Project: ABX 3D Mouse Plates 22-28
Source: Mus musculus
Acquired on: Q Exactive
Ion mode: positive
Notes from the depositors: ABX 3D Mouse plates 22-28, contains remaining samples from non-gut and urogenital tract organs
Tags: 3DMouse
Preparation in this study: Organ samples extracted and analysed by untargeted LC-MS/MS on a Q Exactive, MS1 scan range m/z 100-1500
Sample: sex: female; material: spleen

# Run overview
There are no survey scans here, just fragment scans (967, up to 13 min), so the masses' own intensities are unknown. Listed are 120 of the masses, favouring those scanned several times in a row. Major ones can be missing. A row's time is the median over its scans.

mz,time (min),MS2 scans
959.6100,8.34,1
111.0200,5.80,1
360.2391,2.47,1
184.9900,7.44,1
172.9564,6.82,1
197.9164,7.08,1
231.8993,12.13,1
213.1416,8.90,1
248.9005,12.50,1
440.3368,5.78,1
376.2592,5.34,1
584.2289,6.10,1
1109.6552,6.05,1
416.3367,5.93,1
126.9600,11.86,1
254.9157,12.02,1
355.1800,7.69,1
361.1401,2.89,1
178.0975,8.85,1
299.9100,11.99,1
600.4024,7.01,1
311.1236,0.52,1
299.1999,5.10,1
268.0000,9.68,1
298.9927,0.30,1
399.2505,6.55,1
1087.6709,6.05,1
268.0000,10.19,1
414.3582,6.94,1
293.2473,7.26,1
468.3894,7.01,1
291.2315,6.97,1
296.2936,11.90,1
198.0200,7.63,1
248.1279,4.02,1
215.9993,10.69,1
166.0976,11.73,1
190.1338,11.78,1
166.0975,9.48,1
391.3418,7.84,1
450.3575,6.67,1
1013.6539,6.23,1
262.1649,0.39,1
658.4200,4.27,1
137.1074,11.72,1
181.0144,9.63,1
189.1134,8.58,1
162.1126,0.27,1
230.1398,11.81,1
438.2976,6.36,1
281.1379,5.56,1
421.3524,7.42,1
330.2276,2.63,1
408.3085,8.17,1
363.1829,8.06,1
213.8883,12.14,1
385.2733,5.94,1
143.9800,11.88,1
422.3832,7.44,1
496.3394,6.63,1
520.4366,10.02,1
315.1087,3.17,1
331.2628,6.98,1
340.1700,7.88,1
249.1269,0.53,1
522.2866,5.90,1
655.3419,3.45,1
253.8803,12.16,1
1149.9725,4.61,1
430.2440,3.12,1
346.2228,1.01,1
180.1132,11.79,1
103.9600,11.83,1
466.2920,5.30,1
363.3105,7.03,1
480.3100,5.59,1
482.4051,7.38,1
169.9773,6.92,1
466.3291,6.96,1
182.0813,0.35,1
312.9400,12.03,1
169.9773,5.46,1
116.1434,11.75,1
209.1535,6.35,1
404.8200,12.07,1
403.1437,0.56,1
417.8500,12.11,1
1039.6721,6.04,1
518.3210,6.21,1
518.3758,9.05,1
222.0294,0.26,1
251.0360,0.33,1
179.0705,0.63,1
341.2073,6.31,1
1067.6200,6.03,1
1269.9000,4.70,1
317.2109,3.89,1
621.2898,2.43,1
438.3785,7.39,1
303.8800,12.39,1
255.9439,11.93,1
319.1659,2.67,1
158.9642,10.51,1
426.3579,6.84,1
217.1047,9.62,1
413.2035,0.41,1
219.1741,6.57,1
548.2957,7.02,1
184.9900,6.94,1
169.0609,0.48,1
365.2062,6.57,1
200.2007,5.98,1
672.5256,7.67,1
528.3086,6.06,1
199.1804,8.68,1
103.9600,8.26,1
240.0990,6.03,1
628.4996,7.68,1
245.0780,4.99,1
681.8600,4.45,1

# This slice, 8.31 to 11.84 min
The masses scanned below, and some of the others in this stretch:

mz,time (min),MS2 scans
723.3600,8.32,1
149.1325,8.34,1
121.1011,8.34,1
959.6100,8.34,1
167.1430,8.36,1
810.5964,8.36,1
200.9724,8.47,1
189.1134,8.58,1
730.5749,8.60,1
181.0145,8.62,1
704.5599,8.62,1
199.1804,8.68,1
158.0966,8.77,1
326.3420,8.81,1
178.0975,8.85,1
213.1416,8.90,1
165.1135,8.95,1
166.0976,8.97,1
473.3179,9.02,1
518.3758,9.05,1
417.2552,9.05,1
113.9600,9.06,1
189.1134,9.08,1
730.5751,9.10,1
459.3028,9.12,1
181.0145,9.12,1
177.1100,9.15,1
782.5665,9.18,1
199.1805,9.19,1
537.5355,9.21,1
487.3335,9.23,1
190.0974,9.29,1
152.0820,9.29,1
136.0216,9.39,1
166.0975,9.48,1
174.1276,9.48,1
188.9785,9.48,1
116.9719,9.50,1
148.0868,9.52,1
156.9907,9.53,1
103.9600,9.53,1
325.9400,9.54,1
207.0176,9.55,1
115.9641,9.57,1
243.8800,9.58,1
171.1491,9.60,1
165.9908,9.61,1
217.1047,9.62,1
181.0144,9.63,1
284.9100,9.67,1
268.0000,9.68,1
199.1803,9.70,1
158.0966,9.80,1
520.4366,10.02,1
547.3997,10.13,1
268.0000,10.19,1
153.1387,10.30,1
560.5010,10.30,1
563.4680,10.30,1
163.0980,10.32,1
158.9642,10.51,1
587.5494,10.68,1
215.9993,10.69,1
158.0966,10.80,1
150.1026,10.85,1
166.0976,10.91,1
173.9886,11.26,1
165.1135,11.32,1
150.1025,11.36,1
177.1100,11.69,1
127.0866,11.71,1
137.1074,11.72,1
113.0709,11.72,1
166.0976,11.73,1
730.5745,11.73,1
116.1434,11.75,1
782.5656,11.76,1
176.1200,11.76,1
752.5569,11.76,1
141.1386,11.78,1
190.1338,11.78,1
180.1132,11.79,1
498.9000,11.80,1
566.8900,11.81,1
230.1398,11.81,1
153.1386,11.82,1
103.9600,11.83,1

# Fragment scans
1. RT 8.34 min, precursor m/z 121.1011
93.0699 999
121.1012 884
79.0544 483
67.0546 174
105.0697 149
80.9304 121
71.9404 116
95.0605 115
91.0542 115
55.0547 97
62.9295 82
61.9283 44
The ion is C9H13+. Confidence 1.00.
Assigned peaks: 55.0547 = C4H7+ loss of C5H6; 67.0546 = C5H7+ loss of C4H6; 79.0544 = C6H7+ loss of C3H6; 91.0542 = C7H7+ loss of C2H6; 93.0699 = C7H9+ loss of C2H4; 105.0697 = C8H9+ loss of CH4; 121.1012 = C9H13+ precursor

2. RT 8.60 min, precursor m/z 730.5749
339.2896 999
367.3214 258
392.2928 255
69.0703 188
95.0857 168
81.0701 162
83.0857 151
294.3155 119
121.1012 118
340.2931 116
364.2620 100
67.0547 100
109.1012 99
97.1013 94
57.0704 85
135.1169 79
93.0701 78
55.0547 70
The ion is C41H81NO7P+. Confidence 1.00. Likely class: Glycerophospholipids.
Assigned peaks: 55.0547 = C4H7+; 57.0704 = C4H9+; 67.0547 = C5H7+; 69.0703 = C5H9+; 81.0701 = C6H9+; 83.0857 = C6H11+; 93.0701 = C7H9+; 95.0857 = C7H11+; 97.1013 = C7H13+; 109.1012 = C8H13+; 121.1012 = C9H13+; 135.1169 = C10H15+; 294.3155 = C20H40N+; 339.2896 = C21H39O3+; 367.3214 = C23H43O3+; 392.2928 = C20H43NO4P+

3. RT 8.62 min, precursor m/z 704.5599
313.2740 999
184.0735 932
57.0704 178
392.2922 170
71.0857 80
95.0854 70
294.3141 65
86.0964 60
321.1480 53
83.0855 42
Level 3: PC O-31:1 | C39H78NO7P | [M+H]+.
Assigned peaks: 57.0704 = C4H9+; 71.0857 = C5H11+; 83.0855 = C6H11+; 86.0964 = C5H12N+; 95.0854 = C7H11+; 184.0735 = C5H15NO4P+; 313.2740 = C19H37O3+; 392.2922 = C20H43NO4P+

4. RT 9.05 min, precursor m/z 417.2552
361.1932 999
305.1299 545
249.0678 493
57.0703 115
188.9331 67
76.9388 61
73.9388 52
Ion C25H38O3P+, likely [M+H]+ of C25H37O3P; structure open. Confidence 0.90. Likely class: Benzene and substituted derivatives.
Assigned peaks: 57.0703 = C4H9+; 249.0678 = C13H14O3P+; 305.1299 = C17H22O3P+; 361.1932 = C21H30O3P+ loss of C4H8
Chance of each structure for C25H37O3P [M+H]+: CC(C)(C)c1ccc(OP(C)(=O)Oc2ccc(C(C)(C)C)cc2C(C)(C)C)cc1 (in silico) (0.08); Cc1ccc(OP(O)Oc2ccc(C(C)(C)C)cc2C(C)(C)C)c(C(C)(C)C)c1 (0.05); Cc1cc(C(C)(C)C)ccc1OP(O)Oc1ccc(C(C)(C)C)cc1C(C)(C)C (0.04); other (0.83)

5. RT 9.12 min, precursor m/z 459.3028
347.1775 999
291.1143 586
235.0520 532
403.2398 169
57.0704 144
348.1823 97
Ion C28H44O3P+, likely [M+H]+ of C28H43O3P; structure open. Confidence 0.91. Likely class: Benzene and substituted derivatives.
Assigned peaks: 57.0704 = C4H9+; 235.0520 = C12H12O3P+; 291.1143 = C16H20O3P+; 347.1775 = C20H28O3P+; 403.2398 = C24H36O3P+ loss of C4H8
Chance of each structure for C28H43O3P [M+H]+: bis(2,4-ditert-butylphenyl) hydrogen phosphite, CC(C)(C)c1ccc(OP(O)Oc2ccc(C(C)(C)C)cc2C(C)(C)C)c(C(C)(C)C)c1 (0.49); bis(3,5-ditert-butylphenyl) hydrogen phosphite, CC(C)(C)c1cc(OP(O)Oc2cc(C(C)(C)C)cc(C(C)(C)C)c2)cc(C(C)(C)C)c1 (0.03); bis(3,4-ditert-butylphenyl) hydrogen phosphite, CC(C)(C)c1ccc(OP(O)Oc2ccc(C(C)(C)C)c(C(C)(C)C)c2)cc1C(C)(C)C (0.03); other (0.45)

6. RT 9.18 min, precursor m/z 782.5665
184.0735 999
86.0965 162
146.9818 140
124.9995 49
The ion is C42H82NNaO8P+. Confidence 0.95. Likely class: Glycerophospholipids.
Assigned peaks: 86.0965 = C5H12N+; 146.9818 = C2H5NaO4P+

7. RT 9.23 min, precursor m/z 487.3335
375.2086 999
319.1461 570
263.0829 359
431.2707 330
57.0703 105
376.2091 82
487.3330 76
Ion C30H48O3P+, likely [M+H]+ of C30H47O3P; structure open. Confidence 0.98. Likely class: Benzene and substituted derivatives.
Assigned peaks: 57.0703 = C4H9+; 263.0829 = C14H16O3P+; 319.1461 = C18H24O3P+; 375.2086 = C22H32O3P+; 431.2707 = C26H40O3P+ loss of C4H8; 487.3330 = C30H48O3P+ precursor
Chance of each structure for C30H47O3P [M+H]+: CCP(=O)(Oc1ccc(C(C)(C)C)cc1C(C)(C)C)Oc1ccc(C(C)(C)C)cc1C(C)(C)C (in silico) (0.08); bis(2,4-ditert-butyl-6-methylphenyl) hydrogen phosphite, Cc1cc(C(C)(C)C)cc(C(C)(C)C)c1OP(O)Oc1c(C)cc(C(C)(C)C)cc1C(C)(C)C (0.06); bis(2,4-ditert-butylphenyl) ethyl phosphite, CCOP(Oc1ccc(C(C)(C)C)cc1C(C)(C)C)Oc1ccc(C(C)(C)C)cc1C(C)(C)C (0.04); bis(2,6-ditert-butyl-4-methylphenyl) hydrogen phosphite, Cc1cc(C(C)(C)C)c(OP(O)Oc2c(C(C)(C)C)cc(C)cc2C(C)(C)C)c(C(C)(C)C)c1 (0.04); other (0.78)

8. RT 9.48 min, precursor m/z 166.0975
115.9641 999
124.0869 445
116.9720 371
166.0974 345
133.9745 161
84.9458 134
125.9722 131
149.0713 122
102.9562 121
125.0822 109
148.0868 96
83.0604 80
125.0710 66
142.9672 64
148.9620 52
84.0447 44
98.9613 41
The ion is C8H12N3O+. This scan alone may not settle the call. Much of the strong signal is not assigned to this ion.

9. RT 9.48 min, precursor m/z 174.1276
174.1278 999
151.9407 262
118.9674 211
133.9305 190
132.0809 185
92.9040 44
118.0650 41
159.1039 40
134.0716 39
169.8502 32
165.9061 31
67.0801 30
The ion is C12H16N+. This scan alone may not settle the call.

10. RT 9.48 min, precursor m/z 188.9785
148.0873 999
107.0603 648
Likely inorganic or metal-containing ion. This scan alone may not settle the call. Confidence 0.70.

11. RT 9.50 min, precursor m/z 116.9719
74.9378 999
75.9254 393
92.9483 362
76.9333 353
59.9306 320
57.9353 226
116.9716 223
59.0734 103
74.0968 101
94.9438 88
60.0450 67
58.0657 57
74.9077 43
Likely inorganic or metal-containing ion. Confidence 0.80.

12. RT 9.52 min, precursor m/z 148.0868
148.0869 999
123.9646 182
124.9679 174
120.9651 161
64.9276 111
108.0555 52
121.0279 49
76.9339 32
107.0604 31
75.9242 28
Ion C8H10N3+, likely [M+H]+ of C8H9N3; structure open.

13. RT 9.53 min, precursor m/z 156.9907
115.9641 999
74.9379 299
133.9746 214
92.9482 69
Likely inorganic or metal-containing ion. Confidence 0.80.

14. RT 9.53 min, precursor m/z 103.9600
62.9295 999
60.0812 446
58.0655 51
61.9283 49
Likely inorganic or metal-containing ion. This scan alone may not settle the call. Confidence 0.78.

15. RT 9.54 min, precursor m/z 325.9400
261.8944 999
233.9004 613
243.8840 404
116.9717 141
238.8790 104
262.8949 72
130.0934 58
Likely inorganic or metal-containing ion. Confidence 0.80.

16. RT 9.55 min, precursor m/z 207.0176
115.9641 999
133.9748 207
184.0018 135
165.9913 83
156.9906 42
Likely inorganic or metal-containing ion. This scan alone may not settle the call. Confidence 0.78.

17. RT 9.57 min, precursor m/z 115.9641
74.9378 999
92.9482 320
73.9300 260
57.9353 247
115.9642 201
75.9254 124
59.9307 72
Likely inorganic or metal-containing ion. Confidence 0.80.

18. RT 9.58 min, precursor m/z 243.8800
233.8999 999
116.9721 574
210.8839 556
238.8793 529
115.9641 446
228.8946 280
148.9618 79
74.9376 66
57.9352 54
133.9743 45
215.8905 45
Likely inorganic or metal-containing ion. Confidence 0.80.

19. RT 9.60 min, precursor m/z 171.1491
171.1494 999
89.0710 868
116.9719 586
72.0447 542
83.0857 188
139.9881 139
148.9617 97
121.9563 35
Tentatively 3-Cyclohexyl-1,1-dimethylurea, CN(C)C(=O)NC1CCCCC1 (C9H18N2O, [M+H]+). Confidence 0.56.
Assigned peaks: 72.0447 = C3H6NO+ loss of C6H13N; 83.0857 = C6H11+ loss of C3H8N2O; 89.0710 = C3H9N2O+ loss of C6H10; 171.1494 = C9H19N2O+ precursor
Chance of each structure for C9H18N2O [M+H]+: 3-Cyclohexyl-1,1-dimethylurea, CN(C)C(=O)NC1CCCCC1 (0.56); other (0.44)

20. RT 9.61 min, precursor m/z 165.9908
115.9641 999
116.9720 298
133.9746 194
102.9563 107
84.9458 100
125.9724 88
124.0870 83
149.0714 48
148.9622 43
Likely inorganic or metal-containing ion. Confidence 0.80.

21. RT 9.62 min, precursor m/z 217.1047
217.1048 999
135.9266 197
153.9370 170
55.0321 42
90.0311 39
Likely inorganic or metal-containing ion. This scan alone may not settle the call. Confidence 0.78.

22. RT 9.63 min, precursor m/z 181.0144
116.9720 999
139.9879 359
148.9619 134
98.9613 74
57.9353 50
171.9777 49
Likely inorganic or metal-containing ion. Confidence 0.80.

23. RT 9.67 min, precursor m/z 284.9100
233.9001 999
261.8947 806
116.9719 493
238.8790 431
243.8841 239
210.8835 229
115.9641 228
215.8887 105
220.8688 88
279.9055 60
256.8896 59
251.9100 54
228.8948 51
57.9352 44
Likely inorganic or metal-containing ion. Confidence 0.80.

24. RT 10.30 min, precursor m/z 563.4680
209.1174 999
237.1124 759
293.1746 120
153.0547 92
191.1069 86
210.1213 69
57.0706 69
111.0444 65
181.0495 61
The ion is C35H63O5+. Confidence 0.98.
Assigned peaks: 57.0706 = C4H9+; 111.0444 = C6H7O2+; 153.0547 = C8H9O3+; 181.0495 = C9H9O4+; 191.1069 = C12H15O2+; 209.1174 = C12H17O3+; 237.1124 = C13H17O4+; 293.1746 = C17H25O4+

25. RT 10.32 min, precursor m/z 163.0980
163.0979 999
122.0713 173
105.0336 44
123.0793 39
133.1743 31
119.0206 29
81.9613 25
The ion is C8H11N4+. Confidence 0.93.
Assigned peaks: 122.0713 = C6H8N3+ loss of C2H3N; 123.0793 = C6H9N3+•; 163.0979 = C8H11N4+ precursor

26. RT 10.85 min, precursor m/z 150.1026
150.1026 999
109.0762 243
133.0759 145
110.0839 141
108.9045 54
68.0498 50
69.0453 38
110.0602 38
The ion is C8H12N3+. Confidence 1.00.
Assigned peaks: 68.0498 = C4H6N+ loss of C4H6N2; 69.0453 = C3H5N2+ loss of C5H7N; 109.0762 = C6H9N2+ loss of C2H3N; 133.0759 = C8H9N2+ loss of NH3; 150.1026 = C8H12N3+ precursor

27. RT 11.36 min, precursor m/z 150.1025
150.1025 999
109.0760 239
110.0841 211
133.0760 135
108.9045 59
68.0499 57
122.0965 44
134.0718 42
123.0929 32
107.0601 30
The ion is C8H12N3+. Confidence 1.00.
Assigned peaks: 68.0499 = C4H6N+ loss of C4H6N2; 107.0601 = C6H7N2+ loss of C2H5N; 109.0760 = C6H9N2+ loss of C2H3N; 133.0760 = C8H9N2+ loss of NH3; 134.0718 = C7H8N3+ loss of CH4; 150.1025 = C8H12N3+ precursor

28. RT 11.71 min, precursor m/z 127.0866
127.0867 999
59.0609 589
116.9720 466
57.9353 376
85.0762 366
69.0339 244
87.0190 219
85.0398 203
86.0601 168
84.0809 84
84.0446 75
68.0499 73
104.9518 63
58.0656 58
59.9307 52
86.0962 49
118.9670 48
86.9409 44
Ion C6H11N2O+, likely [M+H]+ of C6H10N2O; structure open. Confidence 0.91.
Assigned peaks: 58.0656 = C3H8N+ loss of C3H3NO; 59.0609 = C2H7N2+ loss of C4H4O; 68.0499 = C4H6N+ loss of C2H5NO; 69.0339 = C4H5O+ loss of C2H6N2; 84.0446 = C4H6NO+ loss of C2H5N; 84.0809 = C5H10N+ loss of HNCO; 85.0398 = C3H5N2O+ loss of C3H6; 85.0762 = C4H9N2+ loss of C2H2O; 86.0601 = C4H8NO+ loss of C2H3N; 127.0867 = C6H11N2O+ precursor
Chance of each structure for C6H10N2O [M+H]+: 2,4-dimethyl-4,5-dihydro-1H-pyrimidin-6-one, CC1=NC(C)CC(=O)N1 (0.49); 2-methyl-1,4,5,6-tetrahydro-1,3-diazepin-7-one, CC1=NCCCC(=O)N1 (0.03); other (0.48)

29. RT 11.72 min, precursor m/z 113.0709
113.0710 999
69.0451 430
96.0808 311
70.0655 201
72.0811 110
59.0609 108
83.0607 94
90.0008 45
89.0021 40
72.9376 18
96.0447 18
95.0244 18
Ion C5H9N2O+, likely [M+H]+ of C5H8N2O; structure open. Confidence 0.93.
Assigned peaks: 59.0609 = C2H7N2+ loss of C3H2O; 69.0451 = C3H5N2+ loss of C2H4O; 70.0655 = C4H8N+ loss of HNCO; 83.0607 = C4H7N2+ loss of CH2O; 96.0447 = C5H6NO+ loss of NH3; 113.0710 = C5H9N2O+ precursor
Chance of each structure for C5H8N2O [M+H]+: morpholine-4-carbonitrile, N#CN1CCOCC1 (0.46); OCCn1ccnc1 (0.08); 2,3,7,7a-tetrahydroimidazo[5,1-b][1,3]oxazole, C1=NCC2OCCN12 (0.03); other (0.43)

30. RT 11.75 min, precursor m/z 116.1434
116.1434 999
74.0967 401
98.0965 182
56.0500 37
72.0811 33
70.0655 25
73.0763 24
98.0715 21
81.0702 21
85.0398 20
Ion C7H18N+, likely [M+H]+ of C7H17N; structure open. Confidence 0.97. Likely class: Organonitrogen compounds.
Assigned peaks: 72.0811 = C4H10N+ loss of C3H8; 74.0967 = C4H12N+ loss of C3H6; 116.1434 = C7H18N+ precursor
Chance of each structure for C7H17N [M+H]+: N,N-diethylpropan-2-amine, CCN(CC)C(C)C (0.10); CCCN(CC)CC (0.06); other (0.84)

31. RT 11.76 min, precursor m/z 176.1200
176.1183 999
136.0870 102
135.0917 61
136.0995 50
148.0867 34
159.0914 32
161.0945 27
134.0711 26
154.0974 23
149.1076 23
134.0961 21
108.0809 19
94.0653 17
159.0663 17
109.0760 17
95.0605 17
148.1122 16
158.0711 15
The ion is C10H14N3+. Confidence 0.92.
Assigned peaks: 94.0653 = C6H8N+ loss of C4H6N2; 95.0605 = C5H7N2+ loss of C5H7N; 108.0809 = C7H10N+ loss of C3H4N2; 109.0760 = C6H9N2+ loss of C4H5N; 134.0711 = C7H8N3+ loss of C3H6; 134.0961 = C9H12N+ loss of CH2N2; 135.0917 = C8H11N2+ loss of C2H3N; 136.0870 = C7H10N3+ loss of C3H4; 136.0995 = C8H12N2+•; 148.0867 = C8H10N3+ loss of C2H4; 149.1076 = C9H13N2+ loss of HCN; 159.0914 = C10H11N2+ loss of NH3; 161.0945 = C9H11N3+•; 176.1183 = C10H14N3+ precursor

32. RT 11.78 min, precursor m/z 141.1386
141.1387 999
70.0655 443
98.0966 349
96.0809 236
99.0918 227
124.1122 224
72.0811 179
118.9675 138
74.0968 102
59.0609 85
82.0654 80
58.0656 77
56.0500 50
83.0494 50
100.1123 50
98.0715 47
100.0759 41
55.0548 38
Ion C8H17N2+, likely [M+H]+ of C8H16N2; structure open. Confidence 0.72.
Assigned peaks: 55.0548 = C4H7+ loss of C4H10N2; 56.0500 = C3H6N+ loss of C5H11N; 58.0656 = C3H8N+ loss of C5H9N; 59.0609 = C2H7N2+ loss of C6H10; 70.0655 = C4H8N+ loss of C4H9N; 72.0811 = C4H10N+ loss of C4H7N; 74.0968 = C4H12N+ loss of C4H5N; 82.0654 = C5H8N+ loss of C3H9N; 96.0809 = C6H10N+ loss of C2H7N; 98.0966 = C6H12N+ loss of C2H5N; 99.0918 = C5H11N2+ loss of C3H6; 100.1123 = C6H14N+ loss of C2H3N; 124.1122 = C8H14N+ loss of NH3; 141.1387 = C8H17N2+ precursor

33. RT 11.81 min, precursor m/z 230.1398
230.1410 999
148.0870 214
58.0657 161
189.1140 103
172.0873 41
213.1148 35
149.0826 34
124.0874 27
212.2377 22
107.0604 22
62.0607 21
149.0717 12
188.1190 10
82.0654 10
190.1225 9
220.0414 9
The ion is C12H16N5+. Confidence 1.00. Likely class: Diazines.
Assigned peaks: 58.0657 = C3H8N+; 82.0654 = C5H8N+; 107.0604 = C6H7N2+; 124.0874 = C6H10N3+; 148.0870 = C8H10N3+ loss of C4H6N2; 149.0826 = C7H9N4+ loss of C5H7N; 172.0873 = C10H10N3+ loss of C2H6N2; 188.1190 = C11H14N3+ loss of CH2N2; 189.1140 = C10H13N4+ loss of C2H3N; 230.1410 = C12H16N5+ precursor

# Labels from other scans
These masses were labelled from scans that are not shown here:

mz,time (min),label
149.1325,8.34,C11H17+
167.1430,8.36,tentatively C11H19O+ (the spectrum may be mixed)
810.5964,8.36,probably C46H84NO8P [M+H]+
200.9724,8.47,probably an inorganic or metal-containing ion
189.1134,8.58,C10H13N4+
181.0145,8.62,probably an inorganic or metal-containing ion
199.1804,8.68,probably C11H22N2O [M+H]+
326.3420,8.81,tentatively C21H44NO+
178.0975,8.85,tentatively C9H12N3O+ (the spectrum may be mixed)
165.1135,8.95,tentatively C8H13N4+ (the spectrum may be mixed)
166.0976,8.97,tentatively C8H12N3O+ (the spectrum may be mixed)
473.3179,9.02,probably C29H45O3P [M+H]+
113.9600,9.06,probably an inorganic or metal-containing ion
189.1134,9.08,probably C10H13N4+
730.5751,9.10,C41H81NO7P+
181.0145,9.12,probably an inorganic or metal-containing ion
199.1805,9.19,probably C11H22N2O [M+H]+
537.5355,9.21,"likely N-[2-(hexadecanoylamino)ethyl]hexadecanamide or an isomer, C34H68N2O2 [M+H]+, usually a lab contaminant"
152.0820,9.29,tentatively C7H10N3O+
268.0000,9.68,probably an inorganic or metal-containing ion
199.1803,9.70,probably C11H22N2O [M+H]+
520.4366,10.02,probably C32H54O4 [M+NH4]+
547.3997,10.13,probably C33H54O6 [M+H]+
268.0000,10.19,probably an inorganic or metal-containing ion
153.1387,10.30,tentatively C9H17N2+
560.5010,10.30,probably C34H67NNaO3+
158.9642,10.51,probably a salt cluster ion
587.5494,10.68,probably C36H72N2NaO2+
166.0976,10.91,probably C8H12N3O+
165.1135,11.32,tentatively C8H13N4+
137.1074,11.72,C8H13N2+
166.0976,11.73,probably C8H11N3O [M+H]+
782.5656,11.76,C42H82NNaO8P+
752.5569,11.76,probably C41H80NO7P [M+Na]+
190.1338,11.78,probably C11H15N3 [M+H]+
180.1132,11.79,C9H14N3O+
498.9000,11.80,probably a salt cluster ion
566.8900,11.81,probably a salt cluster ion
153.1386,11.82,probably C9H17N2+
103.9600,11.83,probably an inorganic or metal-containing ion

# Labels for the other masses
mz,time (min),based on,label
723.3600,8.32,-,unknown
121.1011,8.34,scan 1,C9H13+
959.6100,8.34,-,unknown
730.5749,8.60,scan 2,C41H81NO7P+
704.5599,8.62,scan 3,"PC O-31:1, C39H78NO7P [M+H]+"
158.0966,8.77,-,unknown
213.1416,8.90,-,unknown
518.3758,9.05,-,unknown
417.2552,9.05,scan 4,probably C25H37O3P [M+H]+
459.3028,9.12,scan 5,probably C28H43O3P [M+H]+
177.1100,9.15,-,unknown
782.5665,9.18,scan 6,C42H82NNaO8P+
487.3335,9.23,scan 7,probably C30H47O3P [M+H]+
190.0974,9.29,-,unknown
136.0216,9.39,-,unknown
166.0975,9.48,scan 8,probably C8H12N3O+ (the spectrum may be mixed)
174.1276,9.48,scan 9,probably C12H16N+
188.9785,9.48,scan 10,probably an inorganic or metal-containing ion
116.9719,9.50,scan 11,probably an inorganic or metal-containing ion
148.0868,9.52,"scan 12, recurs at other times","probably C8H9N3 [M+H]+ (perhaps background, or a peak's tail)"
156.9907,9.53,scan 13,probably an inorganic or metal-containing ion
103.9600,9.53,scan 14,probably an inorganic or metal-containing ion
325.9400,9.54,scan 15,probably an inorganic or metal-containing ion
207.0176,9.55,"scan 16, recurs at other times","probably an inorganic or metal-containing ion (perhaps background, or a peak's tail)"
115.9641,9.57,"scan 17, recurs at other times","probably an inorganic or metal-containing ion (perhaps background, or a peak's tail)"
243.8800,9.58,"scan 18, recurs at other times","probably an inorganic or metal-containing ion (perhaps background, or a peak's tail)"
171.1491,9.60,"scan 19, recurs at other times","tentatively 3-Cyclohexyl-1,1-dimethylurea, C9H18N2O [M+H]+ (perhaps background, or a peak's tail)"
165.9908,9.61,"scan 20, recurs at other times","probably an inorganic or metal-containing ion (perhaps background, or a peak's tail)"
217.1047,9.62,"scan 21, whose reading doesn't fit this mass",unknown
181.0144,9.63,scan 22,probably an inorganic or metal-containing ion
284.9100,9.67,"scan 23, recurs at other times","probably an inorganic or metal-containing ion (perhaps background, or a peak's tail)"
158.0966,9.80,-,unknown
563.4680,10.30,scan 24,C35H63O5+
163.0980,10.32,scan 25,C8H11N4+
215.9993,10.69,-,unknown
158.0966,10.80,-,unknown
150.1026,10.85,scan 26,C8H12N3+
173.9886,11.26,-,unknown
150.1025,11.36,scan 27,C8H12N3+
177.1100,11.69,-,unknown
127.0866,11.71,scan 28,probably C6H10N2O [M+H]+
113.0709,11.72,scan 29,probably C5H8N2O [M+H]+
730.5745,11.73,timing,probably [M+H]+ of the molecule that gives 752.5569 (C41H80NO7P)
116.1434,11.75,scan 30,probably C7H17N [M+H]+
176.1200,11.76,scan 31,C10H14N3+
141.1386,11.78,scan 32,probably C8H16N2 [M+H]+
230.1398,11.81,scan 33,C12H16N5+

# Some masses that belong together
- At 11.76 min, 2 masses probably come from one molecule, C41H80NO7P: 752.5569 [M+Na]+ and 730.5745 [M+H]+.